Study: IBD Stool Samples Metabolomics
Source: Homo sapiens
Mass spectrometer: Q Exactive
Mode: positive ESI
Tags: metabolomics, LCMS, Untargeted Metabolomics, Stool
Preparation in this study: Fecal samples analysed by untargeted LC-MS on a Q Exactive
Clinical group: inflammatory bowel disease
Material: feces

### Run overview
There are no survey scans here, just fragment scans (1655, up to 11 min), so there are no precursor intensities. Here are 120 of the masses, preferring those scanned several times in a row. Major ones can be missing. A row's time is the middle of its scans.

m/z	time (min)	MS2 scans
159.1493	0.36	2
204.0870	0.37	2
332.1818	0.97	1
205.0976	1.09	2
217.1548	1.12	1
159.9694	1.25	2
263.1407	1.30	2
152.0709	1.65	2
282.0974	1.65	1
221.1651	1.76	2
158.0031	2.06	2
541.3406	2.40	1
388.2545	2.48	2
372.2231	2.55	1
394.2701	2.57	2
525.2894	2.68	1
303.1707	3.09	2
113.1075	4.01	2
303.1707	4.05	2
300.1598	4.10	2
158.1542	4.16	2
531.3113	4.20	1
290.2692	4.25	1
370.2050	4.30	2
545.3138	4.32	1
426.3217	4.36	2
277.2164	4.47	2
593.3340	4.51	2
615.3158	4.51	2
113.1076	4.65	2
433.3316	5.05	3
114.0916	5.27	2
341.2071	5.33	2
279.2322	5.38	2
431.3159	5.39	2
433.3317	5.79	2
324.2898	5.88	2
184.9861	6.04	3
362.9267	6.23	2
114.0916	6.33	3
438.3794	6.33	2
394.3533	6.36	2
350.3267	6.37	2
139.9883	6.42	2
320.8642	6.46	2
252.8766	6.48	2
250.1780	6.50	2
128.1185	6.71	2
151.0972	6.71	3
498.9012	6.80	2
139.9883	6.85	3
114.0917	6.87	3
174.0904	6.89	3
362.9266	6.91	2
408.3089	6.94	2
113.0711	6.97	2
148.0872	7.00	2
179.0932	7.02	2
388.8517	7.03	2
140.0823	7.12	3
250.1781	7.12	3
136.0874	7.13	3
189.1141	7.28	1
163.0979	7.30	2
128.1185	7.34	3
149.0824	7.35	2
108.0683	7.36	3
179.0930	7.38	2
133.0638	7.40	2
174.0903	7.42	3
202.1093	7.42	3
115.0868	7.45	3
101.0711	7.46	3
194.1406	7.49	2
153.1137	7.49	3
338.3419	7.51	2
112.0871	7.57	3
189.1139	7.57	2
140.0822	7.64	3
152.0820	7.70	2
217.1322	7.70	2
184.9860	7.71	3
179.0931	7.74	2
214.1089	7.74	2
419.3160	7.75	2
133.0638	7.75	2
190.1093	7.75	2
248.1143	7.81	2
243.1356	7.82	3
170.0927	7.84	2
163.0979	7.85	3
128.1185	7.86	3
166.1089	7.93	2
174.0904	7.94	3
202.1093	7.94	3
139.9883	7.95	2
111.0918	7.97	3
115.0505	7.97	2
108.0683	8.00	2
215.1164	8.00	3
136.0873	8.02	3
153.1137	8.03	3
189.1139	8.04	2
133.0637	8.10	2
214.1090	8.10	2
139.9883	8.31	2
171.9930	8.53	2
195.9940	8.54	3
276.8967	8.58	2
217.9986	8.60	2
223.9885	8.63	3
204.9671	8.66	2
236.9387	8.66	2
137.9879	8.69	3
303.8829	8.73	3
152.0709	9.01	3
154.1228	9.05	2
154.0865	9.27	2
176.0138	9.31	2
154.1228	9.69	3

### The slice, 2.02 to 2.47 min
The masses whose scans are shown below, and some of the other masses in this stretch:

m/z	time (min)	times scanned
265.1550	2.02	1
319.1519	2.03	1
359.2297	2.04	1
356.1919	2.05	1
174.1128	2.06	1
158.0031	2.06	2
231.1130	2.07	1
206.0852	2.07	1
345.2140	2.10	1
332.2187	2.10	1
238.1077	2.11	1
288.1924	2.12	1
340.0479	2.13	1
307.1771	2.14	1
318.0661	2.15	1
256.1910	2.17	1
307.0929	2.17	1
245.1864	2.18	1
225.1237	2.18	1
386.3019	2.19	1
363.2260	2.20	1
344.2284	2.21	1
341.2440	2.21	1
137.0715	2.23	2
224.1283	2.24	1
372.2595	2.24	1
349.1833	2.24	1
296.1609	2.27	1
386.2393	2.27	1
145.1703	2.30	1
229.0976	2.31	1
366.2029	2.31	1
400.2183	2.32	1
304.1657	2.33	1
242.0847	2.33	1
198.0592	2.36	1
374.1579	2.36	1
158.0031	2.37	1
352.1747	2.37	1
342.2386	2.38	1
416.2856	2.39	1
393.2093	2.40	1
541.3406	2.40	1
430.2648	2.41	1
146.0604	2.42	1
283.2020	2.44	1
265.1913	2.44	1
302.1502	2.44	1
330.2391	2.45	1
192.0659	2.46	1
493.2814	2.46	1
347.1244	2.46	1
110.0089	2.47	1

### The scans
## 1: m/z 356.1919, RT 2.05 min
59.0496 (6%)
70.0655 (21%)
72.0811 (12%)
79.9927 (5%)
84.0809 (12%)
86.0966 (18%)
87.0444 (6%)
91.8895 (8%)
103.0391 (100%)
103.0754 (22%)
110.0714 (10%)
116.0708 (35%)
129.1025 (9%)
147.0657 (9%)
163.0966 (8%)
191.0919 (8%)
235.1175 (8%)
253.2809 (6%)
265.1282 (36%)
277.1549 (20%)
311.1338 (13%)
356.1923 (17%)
Best ion formula, uncertain: C14H30NO9+. This spectrum alone may not be enough to confirm it. Confidence 0.72.
Annotated peaks: 356.1923 precursor; 311.1338 C12H23O9+ (C2H7N lost); 265.1282 C11H21O7+ (C3H9NO2 lost); 235.1175 C10H19O6+; 191.0919 C8H15O5+; 163.0966 C7H15O4+; 147.0657 C6H11O4+; 103.0754 C5H11O2+; 103.0391 C4H7O3+; 87.0444 C4H7O2+; 59.0496 C3H7O+

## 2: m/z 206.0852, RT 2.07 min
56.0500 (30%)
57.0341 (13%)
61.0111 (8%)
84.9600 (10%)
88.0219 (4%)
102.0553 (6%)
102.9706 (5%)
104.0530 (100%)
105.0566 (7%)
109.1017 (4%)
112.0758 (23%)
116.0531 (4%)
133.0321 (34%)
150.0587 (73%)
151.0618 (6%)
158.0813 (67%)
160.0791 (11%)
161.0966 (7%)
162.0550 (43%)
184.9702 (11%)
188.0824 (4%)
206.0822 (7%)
Level 3: C8H15NO3S | [M+H]+ | CCC(=O)NC(CCSC)C(=O)O or isomer.
Annotated peaks: 160.0791 C7H14NOS+ (CH2O2 lost); 158.0813 C7H12NO3+ (CH4S lost); 150.0587 C5H12NO2S+ (C3H4O lost); 133.0321 C5H9O2S+ (C3H7NO lost); 112.0758 C6H10NO+ (C2H6O2S lost); 104.0530 C4H10NS+; 102.0553 C4H8NO2+; 61.0111 C2H5S+; 57.0341 C3H5O+; 56.0500 C3H6N+

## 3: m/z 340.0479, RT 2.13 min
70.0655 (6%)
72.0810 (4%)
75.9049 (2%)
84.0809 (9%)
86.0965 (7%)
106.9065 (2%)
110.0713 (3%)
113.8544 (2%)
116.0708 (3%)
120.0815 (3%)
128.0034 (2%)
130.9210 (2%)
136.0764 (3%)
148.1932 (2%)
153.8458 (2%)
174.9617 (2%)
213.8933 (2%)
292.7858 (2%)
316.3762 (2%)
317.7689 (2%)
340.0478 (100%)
Low-mass fragments fit 136.0764 C8H10NO+, 116.0708 C5H10NO2+, 110.0713 C5H8N3+, 86.0965 C5H12N+, 84.0809 C5H10N+, 72.0810 C4H10N+, 70.0655 C4H8N+. Formula: undetermined. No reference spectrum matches.

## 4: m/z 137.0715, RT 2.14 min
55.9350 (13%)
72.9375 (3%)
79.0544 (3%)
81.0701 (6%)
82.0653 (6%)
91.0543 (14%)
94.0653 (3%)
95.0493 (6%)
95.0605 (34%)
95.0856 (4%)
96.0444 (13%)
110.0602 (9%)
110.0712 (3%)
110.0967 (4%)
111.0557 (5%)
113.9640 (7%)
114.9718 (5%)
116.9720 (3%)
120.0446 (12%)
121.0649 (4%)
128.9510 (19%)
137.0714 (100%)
Composition C7H9N2O+; not identified further. Confidence 0.91.
Annotated peaks: 137.0714 precursor; 120.0446 C7H6NO+ (NH3 lost); 111.0557 C5H7N2O+ (C2H2 lost); 110.0602 C6H8NO+ (HCN lost); 96.0444 C5H6NO+ (C2H3N lost); 95.0605 C5H7N2+ (C2H2O lost); 95.0493 C6H7O+ (CH2N2 lost); 94.0653 C6H8N+ (HNCO lost); 82.0653 C5H8N+ (C2HNO lost); 81.0701 C6H9+ (CN2O lost); 79.0544 C6H7+ (CH2N2O lost)

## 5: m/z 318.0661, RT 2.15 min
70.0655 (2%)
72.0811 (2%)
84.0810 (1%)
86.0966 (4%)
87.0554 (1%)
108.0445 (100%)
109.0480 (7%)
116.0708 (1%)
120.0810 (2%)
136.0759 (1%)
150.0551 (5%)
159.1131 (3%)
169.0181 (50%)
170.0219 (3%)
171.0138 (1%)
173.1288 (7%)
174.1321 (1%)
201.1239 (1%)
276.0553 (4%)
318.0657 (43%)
Low-mass fragments fit 108.0445 C6H6NO+. Formula: undetermined. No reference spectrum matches.

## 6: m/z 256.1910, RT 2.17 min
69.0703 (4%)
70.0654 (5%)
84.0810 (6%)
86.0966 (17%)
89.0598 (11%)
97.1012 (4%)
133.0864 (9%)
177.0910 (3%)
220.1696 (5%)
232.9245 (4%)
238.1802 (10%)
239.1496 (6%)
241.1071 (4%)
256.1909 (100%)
Composition C14H26NO3+; not identified further. Confidence 0.98.
Annotated peaks: 256.1909 precursor; 238.1802 C14H24NO2+ (H2O lost); 220.1696 C14H22NO+ (2 H2O lost); 97.1012 C7H13+; 86.0966 C5H12N+; 84.0810 C5H10N+; 70.0654 C4H8N+; 69.0703 C5H9+

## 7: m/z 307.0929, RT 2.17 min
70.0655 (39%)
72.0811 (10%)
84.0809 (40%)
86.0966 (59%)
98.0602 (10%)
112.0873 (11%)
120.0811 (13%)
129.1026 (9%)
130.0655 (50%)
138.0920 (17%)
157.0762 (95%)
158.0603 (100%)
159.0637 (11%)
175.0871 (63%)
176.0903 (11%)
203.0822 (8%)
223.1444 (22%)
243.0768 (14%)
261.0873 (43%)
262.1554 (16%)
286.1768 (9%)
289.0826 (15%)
Likely formula C14H14N2O6 ([M+H]+, ion C14H15N2O6+). Confidence 0.74.
Annotated peaks: 289.0826 C14H13N2O5+ (H2O lost); 261.0873 C13H13N2O4+ (CH2O2 lost); 243.0768 C13H11N2O3+ (CH2O2 + H2O lost); 203.0822 C11H11N2O2+; 175.0871 C10H11N2O+; 158.0603 C10H8NO+; 157.0762 C10H9N2+; 138.0920 C8H12NO+; 130.0655 C9H8N+; 120.0811 C8H10N+; 98.0602 C5H8NO+; 84.0809 C5H10N+; 72.0811 C4H10N+; 70.0655 C4H8N+

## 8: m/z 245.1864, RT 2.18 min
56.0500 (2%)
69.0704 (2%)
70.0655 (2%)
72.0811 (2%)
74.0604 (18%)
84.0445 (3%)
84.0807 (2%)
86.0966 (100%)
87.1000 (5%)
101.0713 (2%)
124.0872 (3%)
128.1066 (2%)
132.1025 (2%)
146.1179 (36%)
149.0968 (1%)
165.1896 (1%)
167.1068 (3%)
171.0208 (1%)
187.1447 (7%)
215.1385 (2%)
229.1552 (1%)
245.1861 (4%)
C12H24N2O3, [M+H]+: H-Leu-Ile-OH or an isomer (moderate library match). CCC(C)C(NC(=O)C(N)CC(C)C)C(=O)O. (Carboxylic acids and derivatives).
Annotated peaks: 245.1861 precursor; 146.1179 C7H16NO2+ (C5H9NO lost); 132.1025 C6H14NO2+; 86.0966 C5H12N+; 84.0807 C5H10N+; 74.0604 C3H8NO+; 72.0811 C4H10N+; 70.0655 C4H8N+; 69.0704 C5H9+

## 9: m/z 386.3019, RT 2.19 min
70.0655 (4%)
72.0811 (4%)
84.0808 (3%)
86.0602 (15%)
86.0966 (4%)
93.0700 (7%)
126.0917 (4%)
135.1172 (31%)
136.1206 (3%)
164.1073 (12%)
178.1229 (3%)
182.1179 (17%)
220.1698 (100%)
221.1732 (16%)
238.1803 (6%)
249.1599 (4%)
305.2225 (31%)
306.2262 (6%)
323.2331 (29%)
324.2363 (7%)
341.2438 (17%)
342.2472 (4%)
Neutral losses: C2H7N to 341.2438. Low-mass fragments fit 164.1073 C10H14NO+, 135.1172 C10H15+, 93.0700 C7H9+, 86.0602 C4H8NO+. Candidate ion formulas, none certain: C20H40N3O4+, score 0.21. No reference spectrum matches.

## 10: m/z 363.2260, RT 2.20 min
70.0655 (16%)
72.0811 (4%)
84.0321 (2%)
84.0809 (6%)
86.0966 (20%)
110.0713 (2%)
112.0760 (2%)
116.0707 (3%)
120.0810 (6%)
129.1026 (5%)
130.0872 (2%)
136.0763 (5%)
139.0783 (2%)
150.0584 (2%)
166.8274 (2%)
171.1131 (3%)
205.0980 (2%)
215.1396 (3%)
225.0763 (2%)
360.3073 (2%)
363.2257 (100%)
Composition C18H32N2NaO4+; not identified further. Another ion of the same compound would help confirm this. Confidence 0.93.
Annotated peaks: 363.2257 precursor; 215.1396 C10H19N2O3+; 171.1131 C8H15N2O2+; 136.0763 C8H10NO+; 130.0872 C6H12NO2+; 129.1026 C6H13N2O+; 120.0810 C8H10N+; 116.0707 C5H10NO2+; 112.0760 C6H10NO+; 86.0966 C5H12N+; 84.0809 C5H10N+; 72.0811 C4H10N+; 70.0655 C4H8N+

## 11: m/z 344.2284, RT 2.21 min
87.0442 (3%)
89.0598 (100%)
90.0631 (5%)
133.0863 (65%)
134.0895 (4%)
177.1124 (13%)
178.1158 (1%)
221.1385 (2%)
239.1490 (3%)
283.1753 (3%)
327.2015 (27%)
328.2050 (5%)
[M+NH4]+ of C14H30O8: heptaethylene glycol, OCCOCCOCCOCCOCCOCCOCCO. Confidence 0.96. Class: Organooxygen compounds.
Annotated peaks: 327.2015 C14H31O8+ (NH3 lost); 177.1124 C8H17O4+ from *CCOCCOCCOCCO; 133.0863 C6H13O3+ from *CCOCCOCCO; 89.0598 C4H9O2+ from *CCOCCO
Possible structures for C14H30O8 [M+NH4]+ (probability): heptaethylene glycol, OCCOCCOCCOCCOCCOCCOCCO (0.96); not listed (0.04)

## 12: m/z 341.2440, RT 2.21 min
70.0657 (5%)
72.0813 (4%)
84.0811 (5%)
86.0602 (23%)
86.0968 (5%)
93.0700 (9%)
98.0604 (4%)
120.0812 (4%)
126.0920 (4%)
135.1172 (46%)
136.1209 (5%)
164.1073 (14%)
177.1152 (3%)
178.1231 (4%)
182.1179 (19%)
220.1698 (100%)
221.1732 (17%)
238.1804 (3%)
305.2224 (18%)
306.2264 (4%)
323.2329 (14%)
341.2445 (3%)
Composition C18H33N2O4+; not identified further. Confidence 0.95.
Annotated peaks: 341.2445 precursor; 323.2329 C18H31N2O3+ (H2O lost); 305.2224 C18H29N2O2+ (2 H2O lost); 220.1698 C14H22NO+; 182.1179 C10H16NO2+; 178.1231 C11H16NO+; 164.1073 C10H14NO+; 135.1172 C10H15+; 126.0920 C7H12NO+; 98.0604 C5H8NO+; 93.0700 C7H9+; 86.0968 C5H12N+; 86.0602 C4H8NO+; 84.0811 C5H10N+; 70.0657 C4H8N+

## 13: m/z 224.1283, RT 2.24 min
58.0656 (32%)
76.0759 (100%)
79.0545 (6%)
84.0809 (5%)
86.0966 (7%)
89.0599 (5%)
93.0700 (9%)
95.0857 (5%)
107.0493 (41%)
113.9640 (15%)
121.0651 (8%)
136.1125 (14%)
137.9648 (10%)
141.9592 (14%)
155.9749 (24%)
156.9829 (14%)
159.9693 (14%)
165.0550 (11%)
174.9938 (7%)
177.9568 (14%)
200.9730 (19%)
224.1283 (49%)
Composition C12H18NO3+; not identified further. Confidence 0.99.
Annotated peaks: 224.1283 precursor; 165.0550 C9H9O3+ (C3H9N lost); 136.1125 C9H14N+ (C3H4O3 lost); 121.0651 C8H9O+; 107.0493 C7H7O+; 95.0857 C7H11+; 93.0700 C7H9+; 86.0966 C5H12N+; 84.0809 C5H10N+; 79.0545 C6H7+; 76.0759 C3H10NO+; 58.0656 C3H8N+

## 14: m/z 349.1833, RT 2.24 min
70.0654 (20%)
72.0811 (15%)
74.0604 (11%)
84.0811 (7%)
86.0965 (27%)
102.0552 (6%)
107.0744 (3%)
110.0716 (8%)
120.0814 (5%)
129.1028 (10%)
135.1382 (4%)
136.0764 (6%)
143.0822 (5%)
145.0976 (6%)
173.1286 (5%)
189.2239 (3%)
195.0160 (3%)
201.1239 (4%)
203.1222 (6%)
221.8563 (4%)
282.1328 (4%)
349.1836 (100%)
Comes out with scan 11, and together they fit one molecule, C14H30O8, as [M+NH4]+ there and [M+Na]+ here. From this scan alone: Low-mass fragments fit 173.1286 C8H17N2O2+, 145.0976 C6H13N2O2+, 143.0822 C6H11N2O2+, 136.0764 C8H10NO+, 129.1028 C6H13N2O+, 120.0814 C8H10N+, 110.0716 C5H8N3+, 102.0552 C4H8NO2+, 86.0965 C5H12N+, 84.0811 C5H10N+, 74.0604 C3H8NO+, 72.0811 C4H10N+, 70.0654 C4H8N+. Candidate ion formulas, none certain: C12H25N6O6+, score 0.32. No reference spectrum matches.

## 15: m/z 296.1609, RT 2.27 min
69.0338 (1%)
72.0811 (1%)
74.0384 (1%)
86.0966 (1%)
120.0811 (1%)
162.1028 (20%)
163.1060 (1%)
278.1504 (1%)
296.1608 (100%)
Likely formula C14H21N3O4 ([M+H]+, ion C14H22N3O4+). Confidence 0.79.
Annotated peaks: 296.1608 precursor; 278.1504 C14H20N3O3+ (H2O lost); 162.1028 C9H12N3+; 120.0811 C8H10N+
Possible structures for C14H21N3O4 [M+H]+ (probability): Cc1cc2nc(N)n(CC(O)C(O)C(O)CO)c2cc1C (in silico) (0.19); not listed (0.81)

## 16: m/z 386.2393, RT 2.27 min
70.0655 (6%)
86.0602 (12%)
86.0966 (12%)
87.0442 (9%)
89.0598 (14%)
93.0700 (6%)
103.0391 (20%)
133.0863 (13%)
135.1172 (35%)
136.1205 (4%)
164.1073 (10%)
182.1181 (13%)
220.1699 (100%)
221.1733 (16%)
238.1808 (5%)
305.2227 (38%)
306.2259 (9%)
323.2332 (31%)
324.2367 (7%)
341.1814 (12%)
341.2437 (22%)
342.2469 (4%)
Neutral losses: C2H7N to 341.1814. Low-mass fragments fit 164.1073 C10H14NO+, 135.1172 C10H15+, 133.0863 C6H13O3+, 103.0391 C4H7O3+, 93.0700 C7H9+, 89.0598 C4H9O2+, 87.0442 C4H7O2+, 86.0966 C5H12N+, 86.0602 C4H8NO+, 70.0655 C4H8N+. Formula: undetermined. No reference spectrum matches.

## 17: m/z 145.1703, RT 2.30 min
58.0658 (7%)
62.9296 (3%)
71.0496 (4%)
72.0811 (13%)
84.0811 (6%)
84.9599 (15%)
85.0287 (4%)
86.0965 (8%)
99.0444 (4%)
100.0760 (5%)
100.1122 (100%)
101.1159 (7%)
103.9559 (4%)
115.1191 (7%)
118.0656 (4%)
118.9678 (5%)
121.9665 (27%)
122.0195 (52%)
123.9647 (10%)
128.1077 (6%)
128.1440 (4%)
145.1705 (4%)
Likely formula C8H20N2 ([M+H]+, ion C8H21N2+). Confidence 0.92. Class: Organonitrogen compounds.
Annotated peaks: 145.1705 precursor; 128.1440 C8H18N+ (NH3 lost); 100.1122 C6H14N+ (C2H7N lost); 86.0965 C5H12N+ (C3H9N lost); 72.0811 C4H10N+ (C4H11N lost); 58.0658 C3H8N+ (C5H13N lost)

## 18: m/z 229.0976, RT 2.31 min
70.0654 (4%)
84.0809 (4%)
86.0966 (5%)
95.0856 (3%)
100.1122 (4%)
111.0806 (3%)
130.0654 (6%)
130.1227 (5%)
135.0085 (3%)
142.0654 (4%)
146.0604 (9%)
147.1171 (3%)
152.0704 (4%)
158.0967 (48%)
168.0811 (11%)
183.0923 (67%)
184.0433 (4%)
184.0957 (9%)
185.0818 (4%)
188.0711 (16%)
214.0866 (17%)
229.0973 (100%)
Composition C13H13N2O2+; not identified further. Confidence 1.00.
Annotated peaks: 229.0973 precursor; 188.0711 C11H10NO2+ (C2H3N lost); 183.0923 C12H11N2+ (CH2O2 lost); 168.0811 C12H10N+ (CH3NO2 lost); 158.0967 C11H12N+ (C2HNO2 lost); 152.0704 C8H10NO2+ (C5H3N lost); 146.0604 C9H8NO+ (C4H5NO lost); 142.0654 C10H8N+ (C3H5NO2 lost); 130.0654 C9H8N+ (C4H5NO2 lost); 70.0654 C4H8N+

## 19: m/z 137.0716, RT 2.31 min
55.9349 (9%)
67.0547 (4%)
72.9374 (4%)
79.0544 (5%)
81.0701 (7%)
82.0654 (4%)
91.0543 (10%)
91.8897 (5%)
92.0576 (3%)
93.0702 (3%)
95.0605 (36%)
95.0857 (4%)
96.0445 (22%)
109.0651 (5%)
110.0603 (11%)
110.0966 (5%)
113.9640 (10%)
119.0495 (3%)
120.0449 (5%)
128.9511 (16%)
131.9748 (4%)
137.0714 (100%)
Composition C7H9N2O+; not identified further. Confidence 0.91.
Annotated peaks: 137.0714 precursor; 120.0449 C7H6NO+ (NH3 lost); 110.0603 C6H8NO+ (HCN lost); 96.0445 C5H6NO+ (C2H3N lost); 95.0605 C5H7N2+ (C2H2O lost); 82.0654 C5H8N+ (C2HNO lost); 81.0701 C6H9+ (CN2O lost); 79.0544 C6H7+ (CH2N2O lost); 67.0547 C5H7+ (C2H2N2O lost)

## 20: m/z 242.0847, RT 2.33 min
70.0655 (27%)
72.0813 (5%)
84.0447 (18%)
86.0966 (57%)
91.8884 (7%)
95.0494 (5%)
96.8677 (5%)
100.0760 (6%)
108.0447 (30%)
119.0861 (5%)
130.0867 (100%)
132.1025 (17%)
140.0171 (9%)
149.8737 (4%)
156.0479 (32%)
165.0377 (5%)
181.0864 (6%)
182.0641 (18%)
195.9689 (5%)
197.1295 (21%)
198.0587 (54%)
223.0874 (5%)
Likely formula C11H15NO3S ([M+H]+, ion C11H16NO3S+). A better scan would help confirm this. Confidence 0.91.
Annotated peaks: 198.0587 C9H12NO2S+ (C2H4O lost); 182.0641 C9H12NOS+ (C2H4O2 lost); 181.0864 C10H13O3+ (CH3NS lost); 165.0377 C9H9OS+ (C2H7NO2 lost); 156.0479 C7H10NOS+ (C4H6O2 lost); 140.0171 C6H6NOS+; 130.0867 C6H12NO2+; 119.0861 C9H11+; 108.0447 C6H6NO+; 100.0760 C5H10NO+; 95.0494 C6H7O+; 86.0966 C5H12N+; 84.0447 C4H6NO+; 72.0813 C4H10N+; 70.0655 C4H8N+
Possible structures for C11H15NO3S [M+H]+ (probability): CC(=O)Nc1ccc(O)c(SCCCO)c1 (in silico) (0.16); not listed (0.84)

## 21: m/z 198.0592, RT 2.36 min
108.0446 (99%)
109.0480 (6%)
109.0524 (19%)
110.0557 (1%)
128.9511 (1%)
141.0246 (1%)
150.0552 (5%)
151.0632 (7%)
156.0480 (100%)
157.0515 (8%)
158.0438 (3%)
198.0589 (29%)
Composition C9H12NO2S+; not identified further. Confidence 1.00.
Annotated peaks: 198.0589 precursor; 156.0480 C7H10NOS+ (C2H2O lost); 150.0552 C8H8NO2+ (CH4S lost); 109.0524 C6H7NO+•; 108.0446 C6H6NO+ (C3H6OS lost)

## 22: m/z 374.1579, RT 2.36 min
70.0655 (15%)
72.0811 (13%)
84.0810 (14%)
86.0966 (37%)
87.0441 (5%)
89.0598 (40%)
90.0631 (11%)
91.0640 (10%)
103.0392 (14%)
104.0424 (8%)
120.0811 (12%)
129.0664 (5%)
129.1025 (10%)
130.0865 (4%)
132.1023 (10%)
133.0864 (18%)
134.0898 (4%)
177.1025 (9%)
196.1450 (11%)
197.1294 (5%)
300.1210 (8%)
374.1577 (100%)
Tentatively Retrorsine, CC=C1CC(C)C(O)(CO)C(=O)OCC2=CCN3CCC(OC1=O)C23 (C18H25NO6, [M+Na]+). A better scan would help confirm this. Confidence 0.59.
Annotated peaks: 374.1577 precursor; 300.1210 C15H19NNaO4+ (C3H6O2 lost); 133.0864 C6H13O3+; 132.1023 C6H14NO2+; 130.0865 C6H12NO2+; 120.0811 C8H10N+; 103.0392 C4H7O3+; 89.0598 C4H9O2+; 87.0441 C4H7O2+; 86.0966 C5H12N+; 84.0810 C5H10N+; 72.0811 C4H10N+; 70.0655 C4H8N+
Possible structures for C18H25NO6 [M+Na]+ (probability): Retrorsine, CC=C1CC(C)C(O)(CO)C(=O)OCC2=CCN3CCC(OC1=O)C23 (0.59); not listed (0.41)

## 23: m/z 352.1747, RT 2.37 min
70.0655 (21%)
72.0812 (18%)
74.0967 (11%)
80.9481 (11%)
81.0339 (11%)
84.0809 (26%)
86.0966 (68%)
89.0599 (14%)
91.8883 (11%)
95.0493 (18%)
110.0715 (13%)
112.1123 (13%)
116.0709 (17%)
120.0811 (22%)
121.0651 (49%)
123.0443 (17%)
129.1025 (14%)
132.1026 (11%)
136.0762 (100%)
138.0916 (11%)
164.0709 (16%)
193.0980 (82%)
Appears at about the same time as scan 22, and together they fit one molecule, C18H25NO6, as [M+Na]+ there and [M+H]+ here. So this ion is probably C18H26NO6+.
Annotated peaks: 164.0709 C9H10NO2+; 138.0916 C8H12NO+; 136.0762 C8H10NO+; 132.1026 C6H14NO2+; 123.0443 C7H7O2+; 121.0651 C8H9O+; 120.0811 C8H10N+; 116.0709 C5H10NO2+; 112.1123 C7H14N+; 95.0493 C6H7O+; 89.0599 C4H9O2+; 86.0966 C5H12N+; 84.0809 C5H10N+; 81.0339 C5H5O+; 74.0967 C4H12N+; 72.0812 C4H10N+; 70.0655 C4H8N+
Possible structures for C18H25NO6 [M+H]+ (probability): CC(O)C(O)C(O)C(O)C=CC=CC(=O)NCCc1ccc(O)cc1 (in silico) (0.13); not listed (0.87)

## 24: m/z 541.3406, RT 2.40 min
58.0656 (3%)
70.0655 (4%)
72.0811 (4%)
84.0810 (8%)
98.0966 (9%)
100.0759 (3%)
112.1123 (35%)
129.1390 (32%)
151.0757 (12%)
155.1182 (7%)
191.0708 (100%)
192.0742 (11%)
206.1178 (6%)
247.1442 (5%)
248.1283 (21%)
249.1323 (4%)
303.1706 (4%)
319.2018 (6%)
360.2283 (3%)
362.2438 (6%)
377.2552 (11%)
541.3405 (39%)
Likely formula C30H44N4O5 ([M+H]+, ion C30H45N4O5+). Confidence 0.90.
Annotated peaks: 541.3405 precursor; 377.2552 C20H33N4O3+; 362.2438 C20H32N3O3+; 319.2018 C18H27N2O3+; 248.1283 C14H18NO3+; 247.1442 C14H19N2O2+; 206.1178 C12H16NO2+; 191.0708 C11H11O3+; 155.1182 C8H15N2O+; 151.0757 C9H11O2+; 129.1390 C7H17N2+; 112.1123 C7H14N+; 98.0966 C6H12N+; 84.0810 C5H10N+; 70.0655 C4H8N+

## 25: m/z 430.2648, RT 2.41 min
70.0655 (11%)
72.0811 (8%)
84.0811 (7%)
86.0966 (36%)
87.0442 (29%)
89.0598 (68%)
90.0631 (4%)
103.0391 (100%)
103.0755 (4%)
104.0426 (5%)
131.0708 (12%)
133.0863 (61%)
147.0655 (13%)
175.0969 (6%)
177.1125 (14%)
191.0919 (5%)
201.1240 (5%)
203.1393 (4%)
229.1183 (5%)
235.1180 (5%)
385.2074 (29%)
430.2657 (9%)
Composition C18H40NO10+; not identified further. Confidence 1.00. Class: Carboxylic acids and derivatives.
Annotated peaks: 430.2657 precursor; 385.2074 C16H33O10+ (C2H7N lost); 235.1180 C10H19O6+; 191.0919 C8H15O5+; 177.1125 C8H17O4+; 175.0969 C8H15O4+; 147.0655 C6H11O4+; 133.0863 C6H13O3+; 131.0708 C6H11O3+; 103.0755 C5H11O2+; 103.0391 C4H7O3+; 89.0598 C4H9O2+; 87.0442 C4H7O2+

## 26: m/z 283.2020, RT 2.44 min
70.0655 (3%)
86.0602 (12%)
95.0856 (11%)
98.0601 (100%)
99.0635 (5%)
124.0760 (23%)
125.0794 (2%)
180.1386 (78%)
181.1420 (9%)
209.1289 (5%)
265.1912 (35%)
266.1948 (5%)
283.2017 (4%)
Likely formula C15H26N2O3 ([M+H]+, ion C15H27N2O3+). Confidence 0.78.
Annotated peaks: 283.2017 precursor; 265.1912 C15H25N2O2+ (H2O lost); 209.1289 C11H17N2O2+ (C4H10O lost); 180.1386 C11H18NO+; 124.0760 C7H10NO+; 98.0601 C5H8NO+; 95.0856 C7H11+; 86.0602 C4H8NO+

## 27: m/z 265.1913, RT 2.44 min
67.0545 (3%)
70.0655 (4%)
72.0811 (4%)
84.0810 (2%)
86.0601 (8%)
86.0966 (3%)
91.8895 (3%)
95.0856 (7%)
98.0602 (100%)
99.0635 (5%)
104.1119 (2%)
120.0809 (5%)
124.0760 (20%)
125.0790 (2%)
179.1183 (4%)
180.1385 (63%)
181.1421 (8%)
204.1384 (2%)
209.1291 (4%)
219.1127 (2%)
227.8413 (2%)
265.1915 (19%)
Comes out with scan 26, and together they fit one molecule, C15H26N2O3, as [M+H]+ there and [M+H-H2O]+ here. So this ion is probably C15H25N2O2+.
Annotated peaks: 265.1915 precursor; 209.1291 C11H17N2O2+ (C4H8 lost); 180.1385 C11H18NO+ (C4H7NO lost); 179.1183 C10H15N2O+ (C5H10O lost); 124.0760 C7H10NO+; 120.0809 C8H10N+; 98.0602 C5H8NO+; 95.0856 C7H11+; 86.0601 C4H8NO+; 72.0811 C4H10N+; 70.0655 C4H8N+

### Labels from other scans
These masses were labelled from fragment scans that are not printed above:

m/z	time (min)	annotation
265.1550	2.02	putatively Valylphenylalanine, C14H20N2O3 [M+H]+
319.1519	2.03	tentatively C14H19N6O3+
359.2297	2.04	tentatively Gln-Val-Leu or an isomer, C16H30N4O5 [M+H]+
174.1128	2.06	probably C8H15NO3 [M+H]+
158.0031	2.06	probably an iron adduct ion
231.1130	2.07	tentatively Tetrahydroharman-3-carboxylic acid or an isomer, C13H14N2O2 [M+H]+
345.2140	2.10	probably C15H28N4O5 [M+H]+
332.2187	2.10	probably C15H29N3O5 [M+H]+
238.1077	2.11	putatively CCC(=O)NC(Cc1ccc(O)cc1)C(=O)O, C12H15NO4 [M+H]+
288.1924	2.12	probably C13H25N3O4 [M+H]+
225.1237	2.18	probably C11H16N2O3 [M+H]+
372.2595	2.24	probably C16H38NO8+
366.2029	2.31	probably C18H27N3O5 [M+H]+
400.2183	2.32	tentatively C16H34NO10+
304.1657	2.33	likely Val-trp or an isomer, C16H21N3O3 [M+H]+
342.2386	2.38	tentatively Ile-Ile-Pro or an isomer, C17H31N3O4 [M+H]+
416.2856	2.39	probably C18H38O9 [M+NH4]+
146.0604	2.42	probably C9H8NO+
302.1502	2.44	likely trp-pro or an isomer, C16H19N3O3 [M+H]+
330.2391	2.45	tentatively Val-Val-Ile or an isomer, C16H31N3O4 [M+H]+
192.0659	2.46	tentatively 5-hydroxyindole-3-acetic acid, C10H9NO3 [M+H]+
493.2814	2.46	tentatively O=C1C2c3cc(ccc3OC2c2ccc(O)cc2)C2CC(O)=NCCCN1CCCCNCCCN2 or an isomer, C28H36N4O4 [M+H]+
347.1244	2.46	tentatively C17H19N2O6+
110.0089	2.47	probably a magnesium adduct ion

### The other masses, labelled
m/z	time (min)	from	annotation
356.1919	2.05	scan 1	tentatively C14H30NO9+
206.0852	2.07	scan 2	tentatively CCC(=O)NC(CCSC)C(=O)O or an isomer, C8H15NO3S [M+H]+
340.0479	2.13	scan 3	unlabelled
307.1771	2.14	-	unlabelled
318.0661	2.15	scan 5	unlabelled
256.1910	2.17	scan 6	C14H26NO3+
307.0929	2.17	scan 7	probably C14H14N2O6 [M+H]+
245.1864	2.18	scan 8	tentatively H-Leu-Ile-OH or an isomer, C12H24N2O3 [M+H]+
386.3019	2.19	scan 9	unlabelled
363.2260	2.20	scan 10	probably C18H32N2NaO4+
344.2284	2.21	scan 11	heptaethylene glycol, C14H30O8 [M+NH4]+, usually a lab contaminant
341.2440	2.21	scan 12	C18H33N2O4+
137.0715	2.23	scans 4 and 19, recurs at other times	C7H9N2O+ (perhaps background, or a peak's tail)
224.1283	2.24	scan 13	C12H18NO3+
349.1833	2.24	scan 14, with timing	probably [M+Na]+ of the molecule that gives 344.2284 (heptaethylene glycol), usually a lab contaminant
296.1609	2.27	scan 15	probably C14H21N3O4 [M+H]+
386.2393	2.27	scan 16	unlabelled
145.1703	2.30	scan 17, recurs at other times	probably C8H20N2 [M+H]+ (perhaps background, or a peak's tail)
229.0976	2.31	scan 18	C13H13N2O2+
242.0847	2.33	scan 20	probably C11H15NO3S [M+H]+
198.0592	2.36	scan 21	C9H12NO2S+
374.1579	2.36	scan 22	tentatively Retrorsine, C18H25NO6 [M+Na]+
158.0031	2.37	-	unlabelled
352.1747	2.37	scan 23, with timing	probably [M+H]+ of the molecule that gives 374.1579 (tentatively Retrorsine)
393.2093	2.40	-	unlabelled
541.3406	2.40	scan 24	probably C30H44N4O5 [M+H]+
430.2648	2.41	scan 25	C18H40NO10+
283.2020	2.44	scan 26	probably C15H26N2O3 [M+H]+
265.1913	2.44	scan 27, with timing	probably [M+H-H2O]+ of the molecule that gives 283.2020 (C15H26N2O3)

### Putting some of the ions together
- At 2.21 min, 2 masses probably come from one molecule, heptaethylene glycol (C14H30O8), usually a lab contaminant: 344.2284 [M+NH4]+ and 349.1833 [M+Na]+.
- At 2.36 min, 2 masses probably come from one molecule, tentatively Retrorsine (C18H25NO6): 374.1579 [M+Na]+ and 352.1747 [M+H]+.
- At 2.44 min, 2 masses probably come from one molecule, C15H26N2O3: 283.2020 [M+H]+ and 265.1913 [M+H-H2O]+.